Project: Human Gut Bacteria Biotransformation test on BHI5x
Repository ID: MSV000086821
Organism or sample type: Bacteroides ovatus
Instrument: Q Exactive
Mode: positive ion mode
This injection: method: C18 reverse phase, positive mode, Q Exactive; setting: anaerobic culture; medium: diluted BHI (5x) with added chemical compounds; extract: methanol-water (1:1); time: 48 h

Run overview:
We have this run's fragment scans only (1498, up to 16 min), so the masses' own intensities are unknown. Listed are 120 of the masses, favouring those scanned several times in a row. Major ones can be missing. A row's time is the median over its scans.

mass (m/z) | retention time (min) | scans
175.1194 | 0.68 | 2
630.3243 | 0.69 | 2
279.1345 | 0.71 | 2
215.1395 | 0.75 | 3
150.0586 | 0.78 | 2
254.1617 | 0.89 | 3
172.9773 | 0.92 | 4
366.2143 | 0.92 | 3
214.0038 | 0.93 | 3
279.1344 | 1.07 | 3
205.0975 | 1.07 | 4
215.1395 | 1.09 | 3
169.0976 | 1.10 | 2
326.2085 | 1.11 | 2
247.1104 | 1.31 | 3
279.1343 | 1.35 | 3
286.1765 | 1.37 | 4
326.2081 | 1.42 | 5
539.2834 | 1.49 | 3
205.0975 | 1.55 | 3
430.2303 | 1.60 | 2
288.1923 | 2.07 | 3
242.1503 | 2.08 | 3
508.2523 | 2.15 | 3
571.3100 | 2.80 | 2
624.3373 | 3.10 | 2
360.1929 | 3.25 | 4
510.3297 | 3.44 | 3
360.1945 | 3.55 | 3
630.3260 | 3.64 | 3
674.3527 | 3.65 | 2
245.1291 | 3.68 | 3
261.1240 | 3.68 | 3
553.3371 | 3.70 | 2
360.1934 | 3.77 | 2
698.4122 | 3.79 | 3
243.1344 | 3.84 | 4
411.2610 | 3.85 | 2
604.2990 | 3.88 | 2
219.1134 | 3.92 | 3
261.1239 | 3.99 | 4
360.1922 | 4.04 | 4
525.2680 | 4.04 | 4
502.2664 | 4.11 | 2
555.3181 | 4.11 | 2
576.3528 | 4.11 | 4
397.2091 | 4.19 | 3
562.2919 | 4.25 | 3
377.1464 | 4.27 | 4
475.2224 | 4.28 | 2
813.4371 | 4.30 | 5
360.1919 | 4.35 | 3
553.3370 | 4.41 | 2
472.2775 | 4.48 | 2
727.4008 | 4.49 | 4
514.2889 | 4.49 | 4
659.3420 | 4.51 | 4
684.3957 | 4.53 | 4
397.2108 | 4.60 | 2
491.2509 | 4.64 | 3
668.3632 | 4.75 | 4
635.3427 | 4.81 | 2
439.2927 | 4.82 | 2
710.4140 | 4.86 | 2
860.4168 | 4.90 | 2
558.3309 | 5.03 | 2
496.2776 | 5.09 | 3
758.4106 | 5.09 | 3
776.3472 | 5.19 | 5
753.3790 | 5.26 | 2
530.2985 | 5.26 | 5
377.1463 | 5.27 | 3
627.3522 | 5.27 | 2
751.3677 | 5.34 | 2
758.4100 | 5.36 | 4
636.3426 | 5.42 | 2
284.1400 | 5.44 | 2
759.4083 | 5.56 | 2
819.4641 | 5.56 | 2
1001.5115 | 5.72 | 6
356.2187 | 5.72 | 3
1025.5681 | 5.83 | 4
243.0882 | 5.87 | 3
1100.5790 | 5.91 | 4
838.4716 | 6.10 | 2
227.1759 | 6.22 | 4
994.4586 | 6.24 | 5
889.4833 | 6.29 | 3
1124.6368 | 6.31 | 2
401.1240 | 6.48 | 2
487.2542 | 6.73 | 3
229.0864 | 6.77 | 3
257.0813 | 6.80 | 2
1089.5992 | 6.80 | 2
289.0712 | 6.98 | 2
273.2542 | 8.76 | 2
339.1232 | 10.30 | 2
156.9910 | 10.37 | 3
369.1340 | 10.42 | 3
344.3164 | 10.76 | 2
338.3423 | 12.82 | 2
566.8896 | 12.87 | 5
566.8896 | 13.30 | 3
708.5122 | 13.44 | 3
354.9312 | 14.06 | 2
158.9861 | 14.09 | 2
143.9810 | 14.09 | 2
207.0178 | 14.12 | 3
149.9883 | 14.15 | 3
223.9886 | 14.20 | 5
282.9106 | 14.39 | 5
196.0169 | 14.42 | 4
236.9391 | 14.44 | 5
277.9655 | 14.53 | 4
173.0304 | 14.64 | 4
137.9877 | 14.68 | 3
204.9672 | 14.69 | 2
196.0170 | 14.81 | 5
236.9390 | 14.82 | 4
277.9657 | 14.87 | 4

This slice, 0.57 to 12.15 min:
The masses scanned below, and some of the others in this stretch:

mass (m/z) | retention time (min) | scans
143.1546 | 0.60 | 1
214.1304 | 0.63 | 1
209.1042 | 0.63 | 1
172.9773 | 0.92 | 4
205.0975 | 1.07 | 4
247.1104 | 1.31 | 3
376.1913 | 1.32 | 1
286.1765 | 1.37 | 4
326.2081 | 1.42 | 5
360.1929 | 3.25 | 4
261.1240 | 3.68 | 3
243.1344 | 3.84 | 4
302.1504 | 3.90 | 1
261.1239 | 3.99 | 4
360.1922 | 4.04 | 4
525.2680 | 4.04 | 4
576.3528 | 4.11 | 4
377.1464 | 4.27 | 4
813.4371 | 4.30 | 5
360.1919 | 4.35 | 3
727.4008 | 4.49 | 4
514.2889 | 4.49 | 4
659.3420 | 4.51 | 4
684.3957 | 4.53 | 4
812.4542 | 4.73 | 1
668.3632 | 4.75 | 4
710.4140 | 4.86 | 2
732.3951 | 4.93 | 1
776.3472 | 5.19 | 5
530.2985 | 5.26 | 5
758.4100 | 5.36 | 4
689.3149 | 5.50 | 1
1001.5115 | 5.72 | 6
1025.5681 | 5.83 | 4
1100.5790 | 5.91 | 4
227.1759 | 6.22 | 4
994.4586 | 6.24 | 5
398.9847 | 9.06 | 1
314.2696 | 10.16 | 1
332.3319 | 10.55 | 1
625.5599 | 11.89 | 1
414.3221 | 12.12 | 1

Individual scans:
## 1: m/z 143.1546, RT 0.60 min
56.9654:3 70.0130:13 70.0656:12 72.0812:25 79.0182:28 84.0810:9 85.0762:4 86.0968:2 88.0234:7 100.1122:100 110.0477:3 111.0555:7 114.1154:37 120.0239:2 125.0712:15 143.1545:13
Ion formula C8H19N2+; adduct and structure open. Confidence 0.99.
Peaks: 143.1545 precursor | 100.1122 C6H14N+ (loss of C2H5N) | 84.0810 C5H10N+ (loss of C3H9N) | 72.0812 C4H10N+ (loss of C4H9N) | 70.0656 C4H8N+ (loss of C4H11N)

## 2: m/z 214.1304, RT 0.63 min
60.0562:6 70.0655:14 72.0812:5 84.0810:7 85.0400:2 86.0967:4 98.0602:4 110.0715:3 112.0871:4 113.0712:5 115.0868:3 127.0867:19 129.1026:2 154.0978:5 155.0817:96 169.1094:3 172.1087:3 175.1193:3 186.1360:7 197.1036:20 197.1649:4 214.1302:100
Likely formula C8H15N5O2 ([M+H]+, ion C8H16N5O2+). Confidence 0.99. Class: Carboxylic acids and derivatives.
Peaks: 214.1302 precursor | 197.1036 C8H13N4O2+ (loss of NH3) | 186.1360 C7H16N5O+ (loss of CO) | 155.0817 C7H11N2O2+ (loss of CH5N3) | 154.0978 C7H12N3O+ (loss of CH4N2O) | 127.0867 C6H11N2O+ (loss of C2H5N3O) | 113.0712 C5H9N2O+ | 86.0967 C5H12N+ | 84.0810 C5H10N+ | 72.0812 C4H10N+ | 70.0655 C4H8N+
Candidates for C8H15N5O2 [M+H]+, with the chance of each: 2-[3-[(2S)-3,6-dioxopiperazin-2-yl]propyl]guanidine, NC(N)=NCCCC1NC(=O)CNC1=O (0.40) | CNC(=O)C(CCCN=C(N)N)N=C=O (0.07) | something else (0.53)

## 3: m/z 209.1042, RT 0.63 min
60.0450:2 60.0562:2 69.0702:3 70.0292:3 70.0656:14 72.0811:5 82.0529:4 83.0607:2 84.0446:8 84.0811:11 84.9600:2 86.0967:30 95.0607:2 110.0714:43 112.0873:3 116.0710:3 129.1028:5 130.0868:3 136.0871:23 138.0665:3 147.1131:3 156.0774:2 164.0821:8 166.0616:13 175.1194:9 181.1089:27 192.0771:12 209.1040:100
Ion formula C9H13N4O2+; adduct and structure open. Confidence 1.00. Class: Carboxylic acids and derivatives.
Peaks: 209.1040 precursor | 192.0771 C9H10N3O2+ (loss of NH3) | 181.1089 C8H13N4O+ (loss of CO) | 166.0616 C7H8N3O2+ (loss of C2H5N) | 164.0821 C8H10N3O+ (loss of CH3NO) | 156.0774 C6H10N3O2+ (loss of C3H3N) | 138.0665 C6H8N3O+ (loss of C3H5NO) | 136.0871 C7H10N3+ (loss of C2H3NO2) | 116.0710 C5H10NO2+ (loss of C4H3N3) | 112.0873 C5H10N3+ (loss of C4H3NO2) | 110.0714 C5H8N3+ (loss of C4H5NO2) | 95.0607 C5H7N2+ | 84.0811 C5H10N+ | 84.0446 C4H6NO+ | 83.0607 C4H7N2+ | 72.0811 C4H10N+ | 70.0656 C4H8N+ | 70.0292 C3H4NO+ | 69.0702 C5H9+ | 60.0450 C2H6NO+

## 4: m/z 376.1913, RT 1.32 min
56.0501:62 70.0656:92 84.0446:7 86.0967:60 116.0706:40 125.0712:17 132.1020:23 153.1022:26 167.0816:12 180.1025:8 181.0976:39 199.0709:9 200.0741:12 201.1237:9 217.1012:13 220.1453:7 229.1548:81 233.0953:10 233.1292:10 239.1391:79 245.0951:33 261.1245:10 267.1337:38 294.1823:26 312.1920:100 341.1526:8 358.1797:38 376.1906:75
Likely formula C16H29N3O5S ([M+H]+, ion C16H30N3O5S+). Confidence 0.95.
Peaks: 376.1906 precursor | 358.1797 C16H28N3O4S+ (loss of H2O) | 341.1526 C16H25N2O4S+ (loss of H2O + NH3) | 312.1920 C15H26N3O4+ (loss of CH4OS) | 294.1823 C15H24N3O3+ | 267.1337 C13H19N2O4+ | 261.1245 C14H17N2O3+ | 245.0951 C10H17N2O3S+ | 239.1391 C12H19N2O3+ | 233.1292 C13H17N2O2+ | 233.0953 C9H17N2O3S+ | 229.1548 C11H21N2O3+ | 220.1453 C12H18N3O+ | 217.1012 C9H17N2O2S+ | 201.1237 C9H17N2O3+ | 200.0741 C9H14NO2S+ | 199.0709 C8H11N2O4+ | 181.0976 C9H13N2O2+ | 180.1025 C10H14NO2+ | 167.0816 C8H11N2O2+ | 153.1022 C8H13N2O+ | 132.1020 C6H14NO2+ | 125.0712 C6H9N2O+ | 116.0706 C5H10NO2+ | 86.0967 C5H12N+ | 84.0446 C4H6NO+ | 70.0656 C4H8N+ | 56.0501 C3H6N+
Candidates for C16H29N3O5S [M+H]+, with the chance of each: CCC(C)C(NC(=O)C1CCCN1C(=O)C(N)CCS(C)=O)C(=O)O (in silico) (0.12) | CC(C)CC(NC(=O)C1CCCN1C(=O)C(N)CCS(C)=O)C(=O)O (in silico) (0.06) | something else (0.82)

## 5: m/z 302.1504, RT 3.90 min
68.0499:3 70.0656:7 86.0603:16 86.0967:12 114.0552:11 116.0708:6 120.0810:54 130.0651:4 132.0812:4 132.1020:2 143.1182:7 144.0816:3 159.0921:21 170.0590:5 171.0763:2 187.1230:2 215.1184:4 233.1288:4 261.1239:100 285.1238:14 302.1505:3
Ion formula C16H20N3O3+; adduct and structure open. This ion alone may not settle the call. Confidence 0.92.
Peaks: 302.1505 precursor | 285.1238 C16H17N2O3+ (loss of NH3) | 261.1239 C14H17N2O3+ (loss of C2H3N) | 215.1184 C13H15N2O+ (loss of C3H5NO2) | 159.0921 C10H11N2+ | 143.1182 C7H15N2O+ | 120.0810 C8H10N+ | 116.0708 C5H10NO2+ | 114.0552 C5H8NO2+ | 86.0967 C5H12N+ | 86.0603 C4H8NO+ | 70.0656 C4H8N+

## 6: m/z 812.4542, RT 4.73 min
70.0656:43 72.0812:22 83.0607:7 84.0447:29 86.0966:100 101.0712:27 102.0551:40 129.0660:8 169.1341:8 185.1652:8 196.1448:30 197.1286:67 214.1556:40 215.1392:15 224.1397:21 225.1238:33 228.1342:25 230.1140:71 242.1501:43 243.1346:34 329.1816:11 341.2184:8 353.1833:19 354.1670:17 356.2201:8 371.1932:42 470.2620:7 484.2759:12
Likely formula C36H61N9O12 ([M+H]+, ion C36H62N9O12+). Confidence 0.98.
Peaks: 371.1932 C16H27N4O6+ | 356.2201 C18H26N7O+ | 243.1346 C11H19N2O4+ | 242.1501 C11H20N3O3+ | 230.1140 C9H16N3O4+ | 228.1342 C10H18N3O3+ | 225.1238 C11H17N2O3+ | 224.1397 C11H18N3O2+ | 215.1392 C10H19N2O3+ | 214.1556 C10H20N3O2+ | 197.1286 C10H17N2O2+ | 196.1448 C10H18N3O+ | 185.1652 C10H21N2O+ | 169.1341 C9H17N2O+ | 129.0660 C5H9N2O2+ | 102.0551 C4H8NO2+ | 101.0712 C4H9N2O+ | 86.0966 C5H12N+ | 84.0447 C4H6NO+ | 83.0607 C4H7N2+ | 72.0812 C4H10N+ | 70.0656 C4H8N+

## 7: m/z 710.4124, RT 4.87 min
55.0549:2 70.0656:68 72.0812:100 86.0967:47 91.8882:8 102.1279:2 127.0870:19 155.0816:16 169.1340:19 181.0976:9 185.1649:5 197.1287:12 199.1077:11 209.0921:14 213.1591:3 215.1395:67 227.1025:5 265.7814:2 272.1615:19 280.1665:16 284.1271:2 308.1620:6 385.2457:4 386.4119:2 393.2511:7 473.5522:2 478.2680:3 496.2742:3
[M+H]+ of C33H55N7O10; probably CC(C)CC(NC(=O)C(NC(=O)C1CCCN1C(=O)C(N)CCC(=O)O)C(C)C)C(=O)NCC(=O)N1CCCC1C(=O)NC(C(=O)O)C(C)C or a near isomer. Confidence 0.74.
Peaks: 393.2511 C20H33N4O4+ | 385.2457 C18H33N4O5+ | 308.1620 C16H18N7+ | 280.1665 C14H22N3O3+ | 227.1025 C10H15N2O4+ | 215.1395 C10H19N2O3+ | 209.0921 C10H13N2O3+ | 199.1077 C9H15N2O3+ | 197.1287 C10H17N2O2+ | 185.1649 C10H21N2O+ | 181.0976 C9H13N2O2+ | 169.1340 C9H17N2O+ | 155.0816 C7H11N2O2+ | 127.0870 C6H11N2O+ | 86.0967 C5H12N+ | 72.0812 C4H10N+ | 70.0656 C4H8N+

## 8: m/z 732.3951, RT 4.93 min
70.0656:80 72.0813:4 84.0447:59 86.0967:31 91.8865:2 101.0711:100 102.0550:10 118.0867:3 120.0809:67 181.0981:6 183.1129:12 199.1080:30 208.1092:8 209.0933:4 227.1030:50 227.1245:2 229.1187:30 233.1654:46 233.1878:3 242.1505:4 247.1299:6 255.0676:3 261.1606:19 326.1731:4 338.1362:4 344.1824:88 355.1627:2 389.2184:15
Appears at about the same time as scan 7, and the two masses fit one molecule, C33H55N7O10, as [M+H]+ there and [M+Na]+ here. From this scan alone: Ion formula C35H54N7O10+; adduct and structure open. Confidence 0.94. Class: Carboxylic acids and derivatives.
Peaks: 344.1824 C15H26N3O6+ | 261.1606 C15H21N2O2+ | 242.1505 C11H20N3O3+ | 233.1654 C14H21N2O+ | 229.1187 C10H17N2O4+ | 227.1030 C10H15N2O4+ | 209.0933 C10H13N2O3+ | 208.1092 C10H14N3O2+ | 199.1080 C9H15N2O3+ | 183.1129 C9H15N2O2+ | 181.0981 C9H13N2O2+ | 120.0809 C8H10N+ | 102.0550 C4H8NO2+ | 101.0711 C4H9N2O+ | 86.0967 C5H12N+ | 84.0447 C4H6NO+ | 70.0656 C4H8N+

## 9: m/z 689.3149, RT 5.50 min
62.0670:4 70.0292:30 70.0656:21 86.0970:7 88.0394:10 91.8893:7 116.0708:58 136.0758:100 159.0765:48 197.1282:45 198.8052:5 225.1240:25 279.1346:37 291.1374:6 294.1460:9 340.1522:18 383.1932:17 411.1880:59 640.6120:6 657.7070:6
Likely formula C32H44N6O11 ([M+H]+, ion C32H45N6O11+). Confidence 0.96. Class: Polypeptides.
Peaks: 383.1932 C17H27N4O6+ | 340.1522 C17H24O7+• | 294.1460 C14H20N3O4+ | 279.1346 C14H19N2O4+ | 225.1240 C11H17N2O3+ | 197.1282 C10H17N2O2+ | 159.0765 C6H11N2O3+ | 136.0758 C8H10NO+ | 116.0708 C5H10NO2+ | 88.0394 C3H6NO2+ | 86.0970 C5H12N+ | 70.0656 C4H8N+ | 70.0292 C3H4NO+

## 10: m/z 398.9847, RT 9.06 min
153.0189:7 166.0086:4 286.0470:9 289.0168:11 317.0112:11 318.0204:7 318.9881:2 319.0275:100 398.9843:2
Likely formula C15H10O9S2 ([M+H]+, ion C15H11O9S2+). Confidence 0.97.
Peaks: 398.9843 precursor | 319.0275 C15H11O6S+ (loss of SO3) | 317.0112 C15H9O6S+ (loss of H2O3S) | 289.0168 C14H9O5S+ | 153.0189 C7H5O4+
Candidates for C15H10O9S2 [M+H]+, with the chance of each: O=c1cc(-c2ccc(O)c(O)c2SS(=O)(=O)O)oc2cc(O)cc(O)c12 (in silico) (0.13) | something else (0.87)

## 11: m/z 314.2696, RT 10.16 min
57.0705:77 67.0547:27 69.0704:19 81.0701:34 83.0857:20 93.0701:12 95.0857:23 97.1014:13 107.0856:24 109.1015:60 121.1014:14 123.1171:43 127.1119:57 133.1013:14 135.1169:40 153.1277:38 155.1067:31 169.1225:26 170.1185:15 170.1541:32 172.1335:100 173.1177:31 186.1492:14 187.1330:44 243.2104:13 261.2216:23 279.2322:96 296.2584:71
Ion formula C18H36NO3+; adduct and structure open. Confidence 1.00. Class: Fatty Acyls.
Peaks: 296.2584 C18H34NO2+ (loss of H2O) | 279.2322 C18H31O2+ (loss of H2O + NH3) | 261.2216 C18H29O+ (loss of 2 H2O + NH3) | 243.2104 C18H27+ | 187.1330 C10H19O3+ | 186.1492 C10H20NO2+ | 173.1177 C9H17O3+ | 172.1335 C9H18NO2+ | 170.1541 C10H20NO+ | 170.1185 C9H16NO2+ | 169.1225 C10H17O2+ | 155.1067 C9H15O2+ | 153.1277 C10H17O+ | 135.1169 C10H15+ | 133.1013 C10H13+ | 127.1119 C8H15O+ | 123.1171 C9H15+ | 121.1014 C9H13+ | 109.1015 C8H13+ | 107.0856 C8H11+ | 97.1014 C7H13+ | 95.0857 C7H11+ | 93.0701 C7H9+ | 83.0857 C6H11+ | 81.0701 C6H9+ | 69.0704 C5H9+ | 67.0547 C5H7+ | 57.0705 C4H9+

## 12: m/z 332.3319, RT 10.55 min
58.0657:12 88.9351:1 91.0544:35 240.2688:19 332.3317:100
[M]+ of C23H42N: Benzyl-dimethyl-tetradecylammonium, CCCCCCCCCCCCCC[N+](C)(C)Cc1ccccc1, or an isomer much like it. Confidence 0.97. Class: Benzene and substituted derivatives.
Peaks: 332.3317 precursor | 240.2688 C16H34N+ (loss of C7H8) | 91.0544 C7H7+ | 58.0657 C3H8N+

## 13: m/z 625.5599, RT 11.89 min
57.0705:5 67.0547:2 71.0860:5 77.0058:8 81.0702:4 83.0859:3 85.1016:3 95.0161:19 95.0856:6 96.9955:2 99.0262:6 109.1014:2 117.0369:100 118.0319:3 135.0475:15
Level 4: C39H76O3S | [M+H]+.
Peaks: 135.0475 C5H11O2S+ | 117.0369 C5H9OS+ | 99.0262 C5H7S+ | 95.0856 C7H11+ | 95.0161 C2H7O2S+ | 81.0702 C6H9+ | 77.0058 C2H5OS+ | 71.0860 C5H11+ | 57.0705 C4H9+

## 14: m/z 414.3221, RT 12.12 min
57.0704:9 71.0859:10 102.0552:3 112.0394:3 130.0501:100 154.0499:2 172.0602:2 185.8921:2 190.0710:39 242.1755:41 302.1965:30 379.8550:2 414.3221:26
Likely formula C23H43NO5 ([M+H]+, ion C23H44NO5+). Confidence 0.96.
Peaks: 414.3221 precursor | 302.1965 C15H28NO5+ | 242.1755 C13H24NO3+ | 190.0710 C7H12NO5+ | 130.0501 C5H8NO3+ | 71.0859 C5H11+ | 57.0704 C4H9+

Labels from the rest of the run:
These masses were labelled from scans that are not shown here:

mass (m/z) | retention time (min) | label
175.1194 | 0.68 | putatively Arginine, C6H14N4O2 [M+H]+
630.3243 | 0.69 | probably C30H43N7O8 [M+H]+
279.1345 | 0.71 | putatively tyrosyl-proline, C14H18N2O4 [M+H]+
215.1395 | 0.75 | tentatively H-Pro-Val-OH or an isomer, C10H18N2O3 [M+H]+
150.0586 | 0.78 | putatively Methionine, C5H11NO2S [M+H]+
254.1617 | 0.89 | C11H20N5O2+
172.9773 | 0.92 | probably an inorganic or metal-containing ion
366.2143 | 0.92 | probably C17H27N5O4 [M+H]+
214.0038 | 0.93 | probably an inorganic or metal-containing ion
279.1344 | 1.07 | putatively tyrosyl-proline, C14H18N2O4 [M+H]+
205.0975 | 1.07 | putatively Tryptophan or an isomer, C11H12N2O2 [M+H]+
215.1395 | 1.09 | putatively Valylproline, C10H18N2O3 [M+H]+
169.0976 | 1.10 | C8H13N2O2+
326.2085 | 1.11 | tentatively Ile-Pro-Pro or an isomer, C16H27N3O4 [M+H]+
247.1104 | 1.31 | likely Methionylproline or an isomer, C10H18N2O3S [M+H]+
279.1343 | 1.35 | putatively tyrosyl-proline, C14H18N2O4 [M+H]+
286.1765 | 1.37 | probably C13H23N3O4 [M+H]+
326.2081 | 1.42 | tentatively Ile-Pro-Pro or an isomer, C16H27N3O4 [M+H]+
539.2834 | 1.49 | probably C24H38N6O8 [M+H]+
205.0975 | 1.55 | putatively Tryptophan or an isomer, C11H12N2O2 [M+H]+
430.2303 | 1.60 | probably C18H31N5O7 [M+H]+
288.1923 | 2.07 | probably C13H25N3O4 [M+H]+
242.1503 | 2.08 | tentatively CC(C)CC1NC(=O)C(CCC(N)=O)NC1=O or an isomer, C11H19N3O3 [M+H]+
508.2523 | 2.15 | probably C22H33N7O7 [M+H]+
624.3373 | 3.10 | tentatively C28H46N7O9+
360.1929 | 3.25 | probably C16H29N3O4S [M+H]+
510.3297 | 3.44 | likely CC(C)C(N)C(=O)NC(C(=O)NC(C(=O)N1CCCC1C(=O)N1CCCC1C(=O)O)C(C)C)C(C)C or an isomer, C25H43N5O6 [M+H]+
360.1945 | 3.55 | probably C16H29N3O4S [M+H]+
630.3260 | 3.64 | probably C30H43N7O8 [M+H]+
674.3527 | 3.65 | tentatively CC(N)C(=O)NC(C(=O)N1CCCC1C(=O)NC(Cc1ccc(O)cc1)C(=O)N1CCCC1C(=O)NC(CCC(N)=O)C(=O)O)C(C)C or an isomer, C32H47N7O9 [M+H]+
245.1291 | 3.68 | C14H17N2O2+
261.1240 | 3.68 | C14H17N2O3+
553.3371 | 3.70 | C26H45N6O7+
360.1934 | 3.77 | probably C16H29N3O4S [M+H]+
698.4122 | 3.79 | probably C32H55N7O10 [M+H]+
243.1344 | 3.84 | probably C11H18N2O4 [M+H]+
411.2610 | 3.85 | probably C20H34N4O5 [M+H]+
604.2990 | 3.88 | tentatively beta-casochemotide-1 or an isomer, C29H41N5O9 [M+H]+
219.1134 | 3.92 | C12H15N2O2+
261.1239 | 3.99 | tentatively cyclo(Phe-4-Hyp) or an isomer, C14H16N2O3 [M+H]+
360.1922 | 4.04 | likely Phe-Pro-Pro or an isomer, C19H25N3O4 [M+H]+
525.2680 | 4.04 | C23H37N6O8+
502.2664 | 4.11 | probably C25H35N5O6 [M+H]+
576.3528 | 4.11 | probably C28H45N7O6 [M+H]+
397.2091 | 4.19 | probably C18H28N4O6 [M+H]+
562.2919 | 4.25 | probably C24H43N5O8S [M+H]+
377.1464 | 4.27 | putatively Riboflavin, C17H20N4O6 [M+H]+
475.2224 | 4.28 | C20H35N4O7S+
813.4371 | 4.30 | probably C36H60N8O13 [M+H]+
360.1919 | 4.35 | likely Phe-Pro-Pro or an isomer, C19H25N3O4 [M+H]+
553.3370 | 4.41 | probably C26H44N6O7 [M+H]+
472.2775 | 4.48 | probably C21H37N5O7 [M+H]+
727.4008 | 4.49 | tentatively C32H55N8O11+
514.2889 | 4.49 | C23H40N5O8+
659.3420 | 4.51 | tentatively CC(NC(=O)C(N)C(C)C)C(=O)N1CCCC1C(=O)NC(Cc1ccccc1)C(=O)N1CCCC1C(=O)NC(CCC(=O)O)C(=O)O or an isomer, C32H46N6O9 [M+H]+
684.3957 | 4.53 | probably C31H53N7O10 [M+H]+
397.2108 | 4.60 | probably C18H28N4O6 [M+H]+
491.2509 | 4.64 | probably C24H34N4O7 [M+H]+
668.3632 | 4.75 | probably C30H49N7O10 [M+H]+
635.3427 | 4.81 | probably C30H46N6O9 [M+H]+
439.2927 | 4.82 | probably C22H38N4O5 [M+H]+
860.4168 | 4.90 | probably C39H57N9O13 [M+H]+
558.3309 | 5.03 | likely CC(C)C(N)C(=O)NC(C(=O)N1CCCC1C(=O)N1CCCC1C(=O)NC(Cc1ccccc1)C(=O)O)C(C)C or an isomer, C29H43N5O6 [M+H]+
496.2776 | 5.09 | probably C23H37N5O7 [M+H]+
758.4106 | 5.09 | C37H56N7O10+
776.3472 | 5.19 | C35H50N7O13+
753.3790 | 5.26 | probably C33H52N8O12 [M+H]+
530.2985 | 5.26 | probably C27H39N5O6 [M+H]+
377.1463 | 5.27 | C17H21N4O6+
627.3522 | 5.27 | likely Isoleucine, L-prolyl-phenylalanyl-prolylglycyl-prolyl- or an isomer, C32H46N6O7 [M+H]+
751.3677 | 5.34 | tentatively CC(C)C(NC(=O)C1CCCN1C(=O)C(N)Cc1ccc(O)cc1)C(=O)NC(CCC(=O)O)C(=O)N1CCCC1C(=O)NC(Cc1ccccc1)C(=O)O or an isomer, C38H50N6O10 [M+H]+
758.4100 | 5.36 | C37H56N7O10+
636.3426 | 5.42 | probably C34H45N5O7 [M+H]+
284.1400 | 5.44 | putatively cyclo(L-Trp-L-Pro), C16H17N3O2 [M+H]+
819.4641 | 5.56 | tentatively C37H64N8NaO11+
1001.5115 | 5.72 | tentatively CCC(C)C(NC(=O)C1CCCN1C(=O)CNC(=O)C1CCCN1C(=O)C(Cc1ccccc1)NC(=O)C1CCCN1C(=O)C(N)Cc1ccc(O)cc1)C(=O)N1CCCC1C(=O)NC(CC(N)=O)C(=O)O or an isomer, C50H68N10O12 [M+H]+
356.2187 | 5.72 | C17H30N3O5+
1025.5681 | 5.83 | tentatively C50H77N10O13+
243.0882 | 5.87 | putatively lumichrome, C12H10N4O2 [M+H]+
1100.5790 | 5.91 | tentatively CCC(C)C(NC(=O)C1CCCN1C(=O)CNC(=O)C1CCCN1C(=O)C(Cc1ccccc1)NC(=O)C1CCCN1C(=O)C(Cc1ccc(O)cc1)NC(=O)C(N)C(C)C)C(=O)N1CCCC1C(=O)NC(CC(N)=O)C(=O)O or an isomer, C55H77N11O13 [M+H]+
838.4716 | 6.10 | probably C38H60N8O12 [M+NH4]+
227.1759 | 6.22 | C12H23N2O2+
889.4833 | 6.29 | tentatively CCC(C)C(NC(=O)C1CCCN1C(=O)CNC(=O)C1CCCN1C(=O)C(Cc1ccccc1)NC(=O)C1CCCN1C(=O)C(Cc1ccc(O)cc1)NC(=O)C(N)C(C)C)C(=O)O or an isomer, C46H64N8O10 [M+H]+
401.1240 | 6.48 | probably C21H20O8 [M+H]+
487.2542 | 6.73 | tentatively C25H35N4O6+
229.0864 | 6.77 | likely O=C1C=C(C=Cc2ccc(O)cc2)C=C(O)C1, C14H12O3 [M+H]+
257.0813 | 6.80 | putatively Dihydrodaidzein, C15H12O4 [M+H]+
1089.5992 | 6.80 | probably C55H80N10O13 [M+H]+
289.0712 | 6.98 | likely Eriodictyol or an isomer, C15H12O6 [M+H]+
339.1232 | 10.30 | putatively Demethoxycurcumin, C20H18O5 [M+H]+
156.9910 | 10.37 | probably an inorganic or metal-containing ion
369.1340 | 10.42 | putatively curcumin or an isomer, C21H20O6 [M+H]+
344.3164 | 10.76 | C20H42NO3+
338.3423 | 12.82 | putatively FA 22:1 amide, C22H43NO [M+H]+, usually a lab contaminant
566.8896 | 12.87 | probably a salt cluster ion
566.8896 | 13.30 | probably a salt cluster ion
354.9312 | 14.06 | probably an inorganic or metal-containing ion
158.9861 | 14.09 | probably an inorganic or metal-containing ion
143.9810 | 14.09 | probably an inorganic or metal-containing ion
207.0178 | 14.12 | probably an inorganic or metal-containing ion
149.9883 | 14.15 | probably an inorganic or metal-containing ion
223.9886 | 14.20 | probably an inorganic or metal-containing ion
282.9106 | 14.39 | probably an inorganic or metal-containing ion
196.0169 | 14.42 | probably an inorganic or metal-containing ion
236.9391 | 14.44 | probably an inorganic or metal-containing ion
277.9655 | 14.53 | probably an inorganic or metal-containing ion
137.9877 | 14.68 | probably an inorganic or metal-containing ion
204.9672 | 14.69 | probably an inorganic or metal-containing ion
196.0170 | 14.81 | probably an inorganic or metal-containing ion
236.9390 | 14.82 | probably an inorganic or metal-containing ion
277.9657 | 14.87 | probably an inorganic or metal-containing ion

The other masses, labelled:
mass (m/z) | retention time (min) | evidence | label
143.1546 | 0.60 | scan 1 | C8H19N2+
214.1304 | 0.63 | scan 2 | probably C8H15N5O2 [M+H]+
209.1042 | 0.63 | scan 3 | C9H13N4O2+
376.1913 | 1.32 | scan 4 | probably C16H29N3O5S [M+H]+
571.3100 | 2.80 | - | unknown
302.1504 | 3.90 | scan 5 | probably C16H20N3O3+
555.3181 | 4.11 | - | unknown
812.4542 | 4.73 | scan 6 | probably C36H61N9O12 [M+H]+
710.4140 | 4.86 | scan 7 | likely CC(C)CC(NC(=O)C(NC(=O)C1CCCN1C(=O)C(N)CCC(=O)O)C(C)C)C(=O)NCC(=O)N1CCCC1C(=O)NC(C(=O)O)C(C)C or an isomer, C33H55N7O10 [M+H]+
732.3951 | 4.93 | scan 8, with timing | C35H54N7O10+, though it may just be [M+Na]+ of the molecule that gives 710.4140 (C33H55N7O10)
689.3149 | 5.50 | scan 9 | probably C32H44N6O11 [M+H]+
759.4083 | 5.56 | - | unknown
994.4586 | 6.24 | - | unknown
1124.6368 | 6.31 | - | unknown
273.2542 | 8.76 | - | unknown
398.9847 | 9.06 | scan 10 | probably C15H10O9S2 [M+H]+
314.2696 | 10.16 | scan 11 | C18H36NO3+
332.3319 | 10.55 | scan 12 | Benzyl-dimethyl-tetradecylammonium or an isomer, C23H42N [M]+, usually a lab contaminant
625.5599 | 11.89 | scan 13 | probably C39H76O3S [M+H]+
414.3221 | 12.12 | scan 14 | probably C23H43NO5 [M+H]+
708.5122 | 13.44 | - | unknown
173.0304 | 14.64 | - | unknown